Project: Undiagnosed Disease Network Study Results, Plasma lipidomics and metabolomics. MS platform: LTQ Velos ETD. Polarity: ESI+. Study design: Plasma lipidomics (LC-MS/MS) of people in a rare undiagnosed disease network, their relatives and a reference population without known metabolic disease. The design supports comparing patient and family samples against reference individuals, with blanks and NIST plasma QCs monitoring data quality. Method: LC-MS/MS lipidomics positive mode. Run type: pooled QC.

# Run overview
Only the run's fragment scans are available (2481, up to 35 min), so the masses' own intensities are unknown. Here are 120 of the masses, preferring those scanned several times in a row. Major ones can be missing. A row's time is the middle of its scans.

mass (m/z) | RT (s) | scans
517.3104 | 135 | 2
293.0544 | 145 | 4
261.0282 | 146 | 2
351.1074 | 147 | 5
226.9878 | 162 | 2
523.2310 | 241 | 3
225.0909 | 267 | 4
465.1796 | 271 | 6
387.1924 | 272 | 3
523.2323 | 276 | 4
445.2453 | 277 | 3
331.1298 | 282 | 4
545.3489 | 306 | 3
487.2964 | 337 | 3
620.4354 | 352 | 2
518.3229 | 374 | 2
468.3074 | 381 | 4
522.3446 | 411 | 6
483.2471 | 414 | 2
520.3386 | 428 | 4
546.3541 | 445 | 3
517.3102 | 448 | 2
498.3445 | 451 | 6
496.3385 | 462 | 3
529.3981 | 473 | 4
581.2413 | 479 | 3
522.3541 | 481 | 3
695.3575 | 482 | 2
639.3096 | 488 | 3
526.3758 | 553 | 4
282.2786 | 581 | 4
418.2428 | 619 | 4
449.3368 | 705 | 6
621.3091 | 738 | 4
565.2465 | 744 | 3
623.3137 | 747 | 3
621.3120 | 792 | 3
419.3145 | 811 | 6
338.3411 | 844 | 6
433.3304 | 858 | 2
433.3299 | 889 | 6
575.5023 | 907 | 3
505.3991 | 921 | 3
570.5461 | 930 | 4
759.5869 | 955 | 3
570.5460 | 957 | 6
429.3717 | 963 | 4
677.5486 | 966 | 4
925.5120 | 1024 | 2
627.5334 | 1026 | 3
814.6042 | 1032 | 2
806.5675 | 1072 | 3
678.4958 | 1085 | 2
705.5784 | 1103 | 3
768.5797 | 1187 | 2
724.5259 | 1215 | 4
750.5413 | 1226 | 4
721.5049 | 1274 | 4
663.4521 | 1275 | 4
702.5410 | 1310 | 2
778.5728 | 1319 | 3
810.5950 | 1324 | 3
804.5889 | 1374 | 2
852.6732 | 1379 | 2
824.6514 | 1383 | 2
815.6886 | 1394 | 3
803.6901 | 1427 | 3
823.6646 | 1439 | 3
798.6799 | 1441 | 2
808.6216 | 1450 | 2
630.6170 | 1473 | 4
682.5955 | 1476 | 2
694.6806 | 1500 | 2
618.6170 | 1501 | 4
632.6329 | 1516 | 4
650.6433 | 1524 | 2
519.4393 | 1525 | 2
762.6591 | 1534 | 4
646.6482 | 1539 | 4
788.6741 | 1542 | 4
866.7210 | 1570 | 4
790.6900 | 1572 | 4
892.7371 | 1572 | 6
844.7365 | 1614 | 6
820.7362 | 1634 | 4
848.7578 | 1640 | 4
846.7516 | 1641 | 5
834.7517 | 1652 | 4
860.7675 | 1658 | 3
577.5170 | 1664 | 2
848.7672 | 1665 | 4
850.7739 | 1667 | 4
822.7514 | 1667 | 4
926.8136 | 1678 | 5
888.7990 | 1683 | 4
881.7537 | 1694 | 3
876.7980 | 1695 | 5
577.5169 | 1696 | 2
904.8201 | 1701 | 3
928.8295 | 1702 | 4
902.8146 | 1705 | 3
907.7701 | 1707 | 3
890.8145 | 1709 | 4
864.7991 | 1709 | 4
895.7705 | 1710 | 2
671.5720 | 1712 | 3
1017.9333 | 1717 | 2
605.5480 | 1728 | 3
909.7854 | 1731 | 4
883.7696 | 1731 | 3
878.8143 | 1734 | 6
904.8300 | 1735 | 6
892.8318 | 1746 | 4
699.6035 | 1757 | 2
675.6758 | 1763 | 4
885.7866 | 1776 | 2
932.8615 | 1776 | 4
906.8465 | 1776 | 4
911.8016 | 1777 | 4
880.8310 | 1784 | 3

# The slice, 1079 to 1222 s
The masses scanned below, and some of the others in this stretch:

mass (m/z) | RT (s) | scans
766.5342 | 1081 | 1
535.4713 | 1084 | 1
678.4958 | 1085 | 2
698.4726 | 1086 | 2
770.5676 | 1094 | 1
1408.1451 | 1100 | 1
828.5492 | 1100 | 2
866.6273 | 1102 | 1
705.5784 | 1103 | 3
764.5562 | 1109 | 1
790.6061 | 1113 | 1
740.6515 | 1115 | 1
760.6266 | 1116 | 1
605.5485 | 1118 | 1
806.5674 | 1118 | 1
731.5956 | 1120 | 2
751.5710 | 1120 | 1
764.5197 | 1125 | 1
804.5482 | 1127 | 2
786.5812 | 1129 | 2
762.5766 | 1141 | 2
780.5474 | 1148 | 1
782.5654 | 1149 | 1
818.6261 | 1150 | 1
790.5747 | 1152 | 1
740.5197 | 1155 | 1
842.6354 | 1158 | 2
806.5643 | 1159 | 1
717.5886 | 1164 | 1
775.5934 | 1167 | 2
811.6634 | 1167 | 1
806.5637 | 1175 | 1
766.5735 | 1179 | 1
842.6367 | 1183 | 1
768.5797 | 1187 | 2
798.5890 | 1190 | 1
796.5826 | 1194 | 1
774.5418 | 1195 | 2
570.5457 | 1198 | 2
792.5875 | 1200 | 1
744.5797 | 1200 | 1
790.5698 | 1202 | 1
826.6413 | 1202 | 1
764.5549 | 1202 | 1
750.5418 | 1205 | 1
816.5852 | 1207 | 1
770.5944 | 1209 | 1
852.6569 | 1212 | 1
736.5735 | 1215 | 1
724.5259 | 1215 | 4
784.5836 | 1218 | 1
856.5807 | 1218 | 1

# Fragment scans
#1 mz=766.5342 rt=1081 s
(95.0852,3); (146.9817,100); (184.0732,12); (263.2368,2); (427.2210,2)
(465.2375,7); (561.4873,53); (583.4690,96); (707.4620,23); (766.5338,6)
Likely formula C41H78NO8P ([M+Na]+, ion C41H78NNaO8P+). Likely class: Glycerophospholipids.
Peaks: 146.9817 C2H5NaO4P+ | 465.2375 C23H39NaO6P+ | 561.4873 C36H65O4+ | 707.4620 C38H69NaO8P+ loss of C3H9N | 766.5338 C41H78NNaO8P+ (precursor)

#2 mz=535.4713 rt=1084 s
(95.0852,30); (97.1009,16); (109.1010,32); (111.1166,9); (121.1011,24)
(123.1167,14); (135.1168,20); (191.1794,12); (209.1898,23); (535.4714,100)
Ion formula C34H63O4+; adduct and structure open.
Peaks: 95.0852 C7H11+ | 97.1009 C7H13+ | 109.1010 C8H13+ | 111.1166 C8H15+ | 121.1011 C9H13+ | 123.1167 C9H15+ | 135.1168 C10H15+ | 191.1794 C14H23+ | 209.1898 C14H25O+ | 535.4714 C34H63O4+ (precursor)

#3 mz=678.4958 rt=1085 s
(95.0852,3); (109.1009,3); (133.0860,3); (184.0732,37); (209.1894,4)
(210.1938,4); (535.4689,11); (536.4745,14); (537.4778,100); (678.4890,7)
Ion formula probably C36H71NO8P+. What was isolated is the M+2 isotope of that ion.

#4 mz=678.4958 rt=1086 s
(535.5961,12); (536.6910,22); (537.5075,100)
Likely inorganic or metal-containing ion.

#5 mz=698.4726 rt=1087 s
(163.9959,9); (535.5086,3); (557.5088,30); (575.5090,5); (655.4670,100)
Likely formula C36H70NO8P ([M+Na]+, ion C36H70NNaO8P+). Likely class: Glycerophospholipids. A better scan would help confirm this.
Peaks: 655.4670 C35H69NaO7P+ loss of HNCO

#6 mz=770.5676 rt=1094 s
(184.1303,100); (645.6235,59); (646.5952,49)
Ion formula probably C43H81NO8P+. Much of the strong signal is not assigned to this ion.

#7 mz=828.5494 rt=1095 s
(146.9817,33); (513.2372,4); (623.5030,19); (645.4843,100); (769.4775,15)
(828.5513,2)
Likely formula C46H80NO8P ([M+Na]+, ion C46H80NNaO8P+). Likely class: Glycerophospholipids.
Peaks: 146.9817 C2H5NaO4P+ | 513.2372 C27H39NaO6P+ | 623.5030 C41H67O4+ | 769.4775 C43H71NaO8P+ loss of C3H9N | 828.5513 C46H80NNaO8P+ (precursor)

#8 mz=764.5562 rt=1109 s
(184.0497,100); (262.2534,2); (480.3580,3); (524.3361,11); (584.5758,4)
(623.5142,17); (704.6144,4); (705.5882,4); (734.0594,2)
Ion formula probably C44H79NO7P+. A better scan would help confirm this.
Peaks: 584.5758 C40H74NO+ loss of C4H5O6P | 623.5142 C38H72O4P+ loss of C6H7NO3

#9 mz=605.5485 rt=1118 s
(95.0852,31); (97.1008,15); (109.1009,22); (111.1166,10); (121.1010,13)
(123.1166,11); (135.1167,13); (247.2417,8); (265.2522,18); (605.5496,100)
Ion formula C39H73O4+; adduct and structure open.
Peaks: 95.0852 C7H11+ | 97.1008 C7H13+ | 109.1009 C8H13+ | 111.1166 C8H15+ | 121.1010 C9H13+ | 123.1166 C9H15+ | 135.1167 C10H15+ | 247.2417 C18H31+ | 265.2522 C18H33O+ | 605.5496 C39H73O4+ (precursor)

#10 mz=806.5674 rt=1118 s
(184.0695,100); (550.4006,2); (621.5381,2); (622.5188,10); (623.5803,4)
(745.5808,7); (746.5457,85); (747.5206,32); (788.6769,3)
Ion formula C46H81NO8P+; adduct and structure open. Likely class: Glycerophospholipids.
Peaks: 622.5188 C41H68NO3+ loss of C5H13O5P | 746.5457 C44H77NO6P+ loss of C2H4O2 | 747.5206 C43H74NO7P+•

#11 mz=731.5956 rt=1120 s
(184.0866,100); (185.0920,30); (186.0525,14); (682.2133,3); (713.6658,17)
Tentatively the lipid SM 36:2;O2 (C41H81N2O6P, [M+H]+). What was isolated is the M+2 isotope of that ion.

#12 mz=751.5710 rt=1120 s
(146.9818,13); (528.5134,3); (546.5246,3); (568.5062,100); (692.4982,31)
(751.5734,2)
Lipid SM 36:2;O2 (C41H81N2O6P, [M+Na]+); chains and positions are not fixed.
Peaks: 146.9818 C2H5NaO4P+ | 692.4982 C38H72NNaO6P+ loss of C3H9N | 751.5734 C41H81N2NaO6P+ (precursor)

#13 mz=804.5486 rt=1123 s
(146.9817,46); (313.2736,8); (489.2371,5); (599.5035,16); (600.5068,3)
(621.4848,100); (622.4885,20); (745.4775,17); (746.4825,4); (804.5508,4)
Likely formula C44H80NO8P ([M+Na]+, ion C44H80NNaO8P+). Likely class: Glycerophospholipids.
Peaks: 146.9817 C2H5NaO4P+ | 313.2736 C19H37O3+ | 489.2371 C25H39NaO6P+ | 599.5035 C39H67O4+ | 745.4775 C41H71NaO8P+ loss of C3H9N | 804.5508 C44H80NNaO8P+ (precursor)

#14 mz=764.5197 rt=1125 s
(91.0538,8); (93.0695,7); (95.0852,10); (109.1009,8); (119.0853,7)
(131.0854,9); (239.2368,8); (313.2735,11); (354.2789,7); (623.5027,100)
Fragments are those of a phosphatidylethanolamine. Mass fits PE 38:6, C43H74NO8P, as [M+H]+.
Peaks: 91.0538 C7H7+ | 93.0695 C7H9+ | 95.0852 C7H11+ | 109.1009 C8H13+ | 119.0853 C9H11+ | 131.0854 C10H11+ | 239.2368 C16H31O+ | 313.2735 C19H37O3+ | 354.2789 C24H36NO+ | 623.5027 C41H67O4+ loss of C2H8NO4P

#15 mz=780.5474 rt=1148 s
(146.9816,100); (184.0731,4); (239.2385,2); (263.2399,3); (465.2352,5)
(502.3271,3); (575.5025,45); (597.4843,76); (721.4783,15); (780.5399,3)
Likely formula C42H80NO8P ([M+Na]+, ion C42H80NNaO8P+). Likely class: Glycerophospholipids.
Peaks: 146.9816 C2H5NaO4P+ | 575.5025 C37H67O4+ | 721.4783 C39H71NaO8P+ loss of C3H9N

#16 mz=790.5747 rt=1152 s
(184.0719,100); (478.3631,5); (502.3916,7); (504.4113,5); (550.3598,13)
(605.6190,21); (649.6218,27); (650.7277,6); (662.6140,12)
ether phosphatidylcholine; PC O-38:7; C46H80NO7P; [M+H]+.

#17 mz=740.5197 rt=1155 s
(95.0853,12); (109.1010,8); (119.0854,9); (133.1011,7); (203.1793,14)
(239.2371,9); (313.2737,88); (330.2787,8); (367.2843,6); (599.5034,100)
phosphatidylethanolamine; PE 36:4; C41H74NO8P; [M+H]+.
Peaks: 95.0853 C7H11+ | 109.1010 C8H13+ | 119.0854 C9H11+ | 133.1011 C10H13+ | 203.1793 C15H23+ | 239.2371 C16H31O+ | 313.2737 C19H37O3+ | 330.2787 C22H36NO+ | 367.2843 C22H39O4+ | 599.5034 C39H67O4+ loss of C2H8NO4P

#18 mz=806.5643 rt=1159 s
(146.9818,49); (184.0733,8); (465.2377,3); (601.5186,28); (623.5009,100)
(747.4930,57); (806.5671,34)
Likely the lipid PC 36:3 (C44H82NO8P, [M+Na]+).
Peaks: 146.9818 C2H5NaO4P+ | 601.5186 C39H69O4+ | 747.4930 C41H73NaO8P+ loss of C3H9N | 806.5671 C44H82NNaO8P+ (precursor)

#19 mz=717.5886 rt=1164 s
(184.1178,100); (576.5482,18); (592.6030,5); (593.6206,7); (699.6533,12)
Ion formula probably C40H82N2O6P+. A better scan would help confirm this. Much of the strong signal is not assigned to this ion.

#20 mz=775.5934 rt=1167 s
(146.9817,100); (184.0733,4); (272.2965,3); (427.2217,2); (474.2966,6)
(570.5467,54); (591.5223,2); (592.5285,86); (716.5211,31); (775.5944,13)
Ion formula probably C42H84N2O8P+. A better scan would help confirm this.
Peaks: 184.0733 C5H15NO4P+ | 474.2966 C24H45NO6P+ | 570.5467 C35H72NO4+ | 592.5285 C37H70NO4+ loss of C5H14NO4P | 716.5211 C39H75NO8P+ loss of C3H9N | 775.5944 C42H84N2O8P+ (precursor)

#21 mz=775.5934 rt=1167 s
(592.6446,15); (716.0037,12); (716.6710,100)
Ion formula probably C42H84N2O8P+. Much of the strong signal is not assigned to this ion.

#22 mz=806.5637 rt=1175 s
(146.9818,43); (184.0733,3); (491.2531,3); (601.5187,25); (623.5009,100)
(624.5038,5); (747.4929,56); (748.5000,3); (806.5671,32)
Ion formula probably C44H82NNaO8P+. Likely class: Glycerophospholipids.
Peaks: 146.9818 C2H5NaO4P+ | 601.5187 C39H69O4+ | 747.4929 C41H73NaO8P+ loss of C3H9N | 806.5671 C44H82NNaO8P+ (precursor)

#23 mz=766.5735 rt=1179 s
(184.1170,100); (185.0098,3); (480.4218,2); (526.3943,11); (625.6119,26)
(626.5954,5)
Ion formula probably C44H81NO7P+. A better scan would help confirm this. Much of the strong signal is not assigned to this ion.

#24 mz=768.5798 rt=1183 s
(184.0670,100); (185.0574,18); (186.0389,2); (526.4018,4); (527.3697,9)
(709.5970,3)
Ion formula probably C44H81NO7P+. What was isolated is the M+2 isotope of that ion.

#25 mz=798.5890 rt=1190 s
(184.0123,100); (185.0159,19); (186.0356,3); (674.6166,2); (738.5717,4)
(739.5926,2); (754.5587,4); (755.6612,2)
Ion formula probably C45H83NO8P+. What was isolated is the M+2 isotope of that ion.

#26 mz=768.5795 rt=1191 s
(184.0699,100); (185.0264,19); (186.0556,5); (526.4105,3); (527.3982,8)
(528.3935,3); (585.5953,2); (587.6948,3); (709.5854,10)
Ion formula probably C44H81NO7P+. What was isolated is the M+2 isotope of that ion.

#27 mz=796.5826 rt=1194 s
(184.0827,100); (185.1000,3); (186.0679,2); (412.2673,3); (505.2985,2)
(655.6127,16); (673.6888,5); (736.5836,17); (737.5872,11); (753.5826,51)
Ion formula probably C45H83NO8P+. A better scan would help confirm this.

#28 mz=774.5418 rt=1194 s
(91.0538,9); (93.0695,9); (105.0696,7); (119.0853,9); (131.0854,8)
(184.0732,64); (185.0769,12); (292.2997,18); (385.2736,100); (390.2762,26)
Ion formula C45H77NO7P+; adduct and structure open. Likely class: Glycerophospholipids.
Peaks: 91.0538 C7H7+ | 93.0695 C7H9+ | 105.0696 C8H9+ | 119.0853 C9H11+ | 131.0854 C10H11+ | 184.0732 C5H15NO4P+ | 292.2997 C20H38N+ | 385.2736 C25H37O3+ | 390.2762 C20H41NO4P+

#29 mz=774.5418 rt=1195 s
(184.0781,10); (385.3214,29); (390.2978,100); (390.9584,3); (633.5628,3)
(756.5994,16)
Ion formula probably C45H77NO7P+.

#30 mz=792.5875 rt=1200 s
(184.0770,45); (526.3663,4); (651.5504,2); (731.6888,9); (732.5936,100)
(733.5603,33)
Ion formula probably C46H83NO7P+.

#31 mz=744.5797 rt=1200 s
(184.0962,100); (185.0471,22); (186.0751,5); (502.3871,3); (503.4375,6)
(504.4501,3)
Ion formula probably C42H81NO7P+. What was isolated is the M+2 isotope of that ion.

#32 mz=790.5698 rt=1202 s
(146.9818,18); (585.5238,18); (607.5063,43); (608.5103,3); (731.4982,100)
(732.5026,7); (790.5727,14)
Likely formula C44H82NO7P ([M+Na]+, ion C44H82NNaO7P+). Likely class: Glycerophospholipids.
Peaks: 146.9818 C2H5NaO4P+ | 585.5238 C39H69O3+ | 731.4982 C41H73NaO7P+ loss of C3H9N | 790.5727 C44H82NNaO7P+ (precursor)

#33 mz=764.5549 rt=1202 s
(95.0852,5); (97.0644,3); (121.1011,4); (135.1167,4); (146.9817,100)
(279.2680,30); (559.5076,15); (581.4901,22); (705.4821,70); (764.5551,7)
Likely formula C42H80NO7P ([M+Na]+, ion C42H80NNaO7P+). Likely class: Glycerophospholipids.
Peaks: 95.0852 C7H11+ | 121.1011 C9H13+ | 146.9817 C2H5NaO4P+ | 279.2680 C19H35O+ | 559.5076 C37H67O3+ | 705.4821 C39H71NaO7P+ loss of C3H9N | 764.5551 C42H80NNaO7P+ (precursor)

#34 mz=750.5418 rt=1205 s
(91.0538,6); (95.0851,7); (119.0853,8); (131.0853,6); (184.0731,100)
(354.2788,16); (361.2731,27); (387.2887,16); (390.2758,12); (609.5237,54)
Ion formula C43H77NO7P+; adduct and structure open. Likely class: Glycerophospholipids.
Peaks: 91.0538 C7H7+ | 95.0851 C7H11+ | 119.0853 C9H11+ | 131.0853 C10H11+ | 184.0731 C5H15NO4P+ | 354.2788 C24H36NO+ | 361.2731 C23H37O3+ | 387.2887 C25H39O3+ | 390.2758 C20H41NO4P+ | 609.5237 C41H69O3+ loss of C2H8NO4P

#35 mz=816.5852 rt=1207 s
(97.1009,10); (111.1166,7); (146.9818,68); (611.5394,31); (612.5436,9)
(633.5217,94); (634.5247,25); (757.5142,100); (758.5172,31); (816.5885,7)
Likely formula C46H84NO7P ([M+Na]+, ion C46H84NNaO7P+). Likely class: Glycerophospholipids.
Peaks: 97.1009 C7H13+ | 111.1166 C8H15+ | 146.9818 C2H5NaO4P+ | 611.5394 C41H71O3+ | 757.5142 C43H75NaO7P+ loss of C3H9N | 816.5885 C46H84NNaO7P+ (precursor)

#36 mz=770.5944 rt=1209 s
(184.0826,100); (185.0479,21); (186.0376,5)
Ion formula probably C44H83NO7P+. What was isolated is the M+2 isotope of that ion.

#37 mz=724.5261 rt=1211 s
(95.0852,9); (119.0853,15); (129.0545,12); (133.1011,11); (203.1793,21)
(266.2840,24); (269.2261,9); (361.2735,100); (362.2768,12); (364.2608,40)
Ion formula C41H75NO7P+; adduct and structure open. Likely class: Glycerophospholipids.
Peaks: 95.0852 C7H11+ | 119.0853 C9H11+ | 129.0545 C6H9O3+ | 133.1011 C10H13+ | 203.1793 C15H23+ | 266.2840 C18H36N+ | 269.2261 C20H29+ | 361.2735 C23H37O3+ | 364.2608 C18H39NO4P+

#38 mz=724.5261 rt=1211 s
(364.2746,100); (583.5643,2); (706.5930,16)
Likely the lipid PE 36:3 (C41H76NO8P, [M+H-H2O]+).

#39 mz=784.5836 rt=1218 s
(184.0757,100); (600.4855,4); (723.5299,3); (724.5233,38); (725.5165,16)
Likely formula C44H82NO8P ([M+H]+, ion C44H83NO8P+). Likely class: Glycerophospholipids.
Peaks: 184.0757 C12H10NO+

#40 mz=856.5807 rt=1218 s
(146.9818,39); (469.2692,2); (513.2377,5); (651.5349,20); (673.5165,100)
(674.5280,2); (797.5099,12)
Tentatively the lipid PC 40:6 (C48H84NO8P, [M+Na]+).
Peaks: 146.9818 C2H5NaO4P+ | 513.2377 C27H39NaO6P+ | 651.5349 C43H71O4+ | 797.5099 C45H75NaO8P+ loss of C3H9N

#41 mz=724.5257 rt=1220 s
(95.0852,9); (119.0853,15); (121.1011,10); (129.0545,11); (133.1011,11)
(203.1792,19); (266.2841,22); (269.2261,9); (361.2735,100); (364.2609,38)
Ion formula C41H75NO7P+; adduct and structure open. Likely class: Glycerophospholipids.
Peaks: 95.0852 C7H11+ | 119.0853 C9H11+ | 121.1011 C9H13+ | 129.0545 C6H9O3+ | 133.1011 C10H13+ | 203.1792 C15H23+ | 266.2841 C18H36N+ | 269.2261 C20H29+ | 361.2735 C23H37O3+ | 364.2609 C18H39NO4P+

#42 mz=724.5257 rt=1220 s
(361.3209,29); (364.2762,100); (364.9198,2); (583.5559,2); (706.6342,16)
Ion formula probably C41H75NO7P+. A better scan would help confirm this.

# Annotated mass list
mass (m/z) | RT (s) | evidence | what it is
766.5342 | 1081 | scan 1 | probably C41H78NO8P [M+Na]+
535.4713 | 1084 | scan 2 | C34H63O4+
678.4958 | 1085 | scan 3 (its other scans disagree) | perhaps an isotope peak of C36H71NO8P+
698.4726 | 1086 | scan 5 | probably C36H70NO8P [M+Na]+
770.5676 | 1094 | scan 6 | tentatively C43H81NO8P+ (the spectrum may be mixed)
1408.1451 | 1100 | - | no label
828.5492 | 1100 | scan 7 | probably C46H80NO8P [M+Na]+
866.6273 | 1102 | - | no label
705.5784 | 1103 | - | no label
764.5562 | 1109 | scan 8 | tentatively C44H79NO7P+
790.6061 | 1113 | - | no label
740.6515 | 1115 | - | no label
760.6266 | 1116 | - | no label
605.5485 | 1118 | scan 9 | C39H73O4+
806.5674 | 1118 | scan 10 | C46H81NO8P+
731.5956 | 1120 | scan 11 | perhaps an isotope peak of C41H82N2O6P+
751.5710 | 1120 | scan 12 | SM 36:2;O2, C41H81N2O6P [M+Na]+
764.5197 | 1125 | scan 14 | PE 38:6, C43H74NO8P [M+H]+
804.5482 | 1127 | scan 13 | probably C44H80NO8P [M+Na]+
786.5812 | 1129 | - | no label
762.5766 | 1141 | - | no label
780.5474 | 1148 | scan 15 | probably C42H80NO8P [M+Na]+
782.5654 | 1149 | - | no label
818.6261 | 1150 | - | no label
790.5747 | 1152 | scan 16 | PC O-38:7, C46H80NO7P [M+H]+
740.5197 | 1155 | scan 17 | PE 36:4, C41H74NO8P [M+H]+
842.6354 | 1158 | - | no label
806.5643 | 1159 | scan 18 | likely PC 36:3, C44H82NO8P [M+Na]+
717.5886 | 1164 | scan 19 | tentatively C40H82N2O6P+ (the spectrum may be mixed)
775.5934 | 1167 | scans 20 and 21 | tentatively C42H84N2O8P+
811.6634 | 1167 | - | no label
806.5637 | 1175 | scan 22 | tentatively C44H82NNaO8P+
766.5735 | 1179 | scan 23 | tentatively C44H81NO7P+ (the spectrum may be mixed)
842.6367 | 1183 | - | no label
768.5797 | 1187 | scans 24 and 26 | perhaps an isotope peak of C44H81NO7P+
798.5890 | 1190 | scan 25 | perhaps an isotope peak of C45H83NO8P+
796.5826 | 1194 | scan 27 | tentatively C45H83NO8P+
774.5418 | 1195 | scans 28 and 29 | C45H77NO7P+
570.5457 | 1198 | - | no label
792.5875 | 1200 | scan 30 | tentatively C46H83NO7P+
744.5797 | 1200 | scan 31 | perhaps an isotope peak of C42H81NO7P+
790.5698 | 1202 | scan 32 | probably C44H82NO7P [M+Na]+
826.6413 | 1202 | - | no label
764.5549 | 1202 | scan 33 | probably C42H80NO7P [M+Na]+
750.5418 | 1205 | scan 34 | C43H77NO7P+
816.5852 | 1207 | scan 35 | probably C46H84NO7P [M+Na]+
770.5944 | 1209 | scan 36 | perhaps an isotope peak of C44H83NO7P+
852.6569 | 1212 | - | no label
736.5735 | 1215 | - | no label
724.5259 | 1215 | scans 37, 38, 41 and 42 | likely PE 36:3, C41H76NO8P [M+H-H2O]+
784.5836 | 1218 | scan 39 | probably C44H82NO8P [M+H]+
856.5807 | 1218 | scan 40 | tentatively PC 40:6, C48H84NO8P [M+Na]+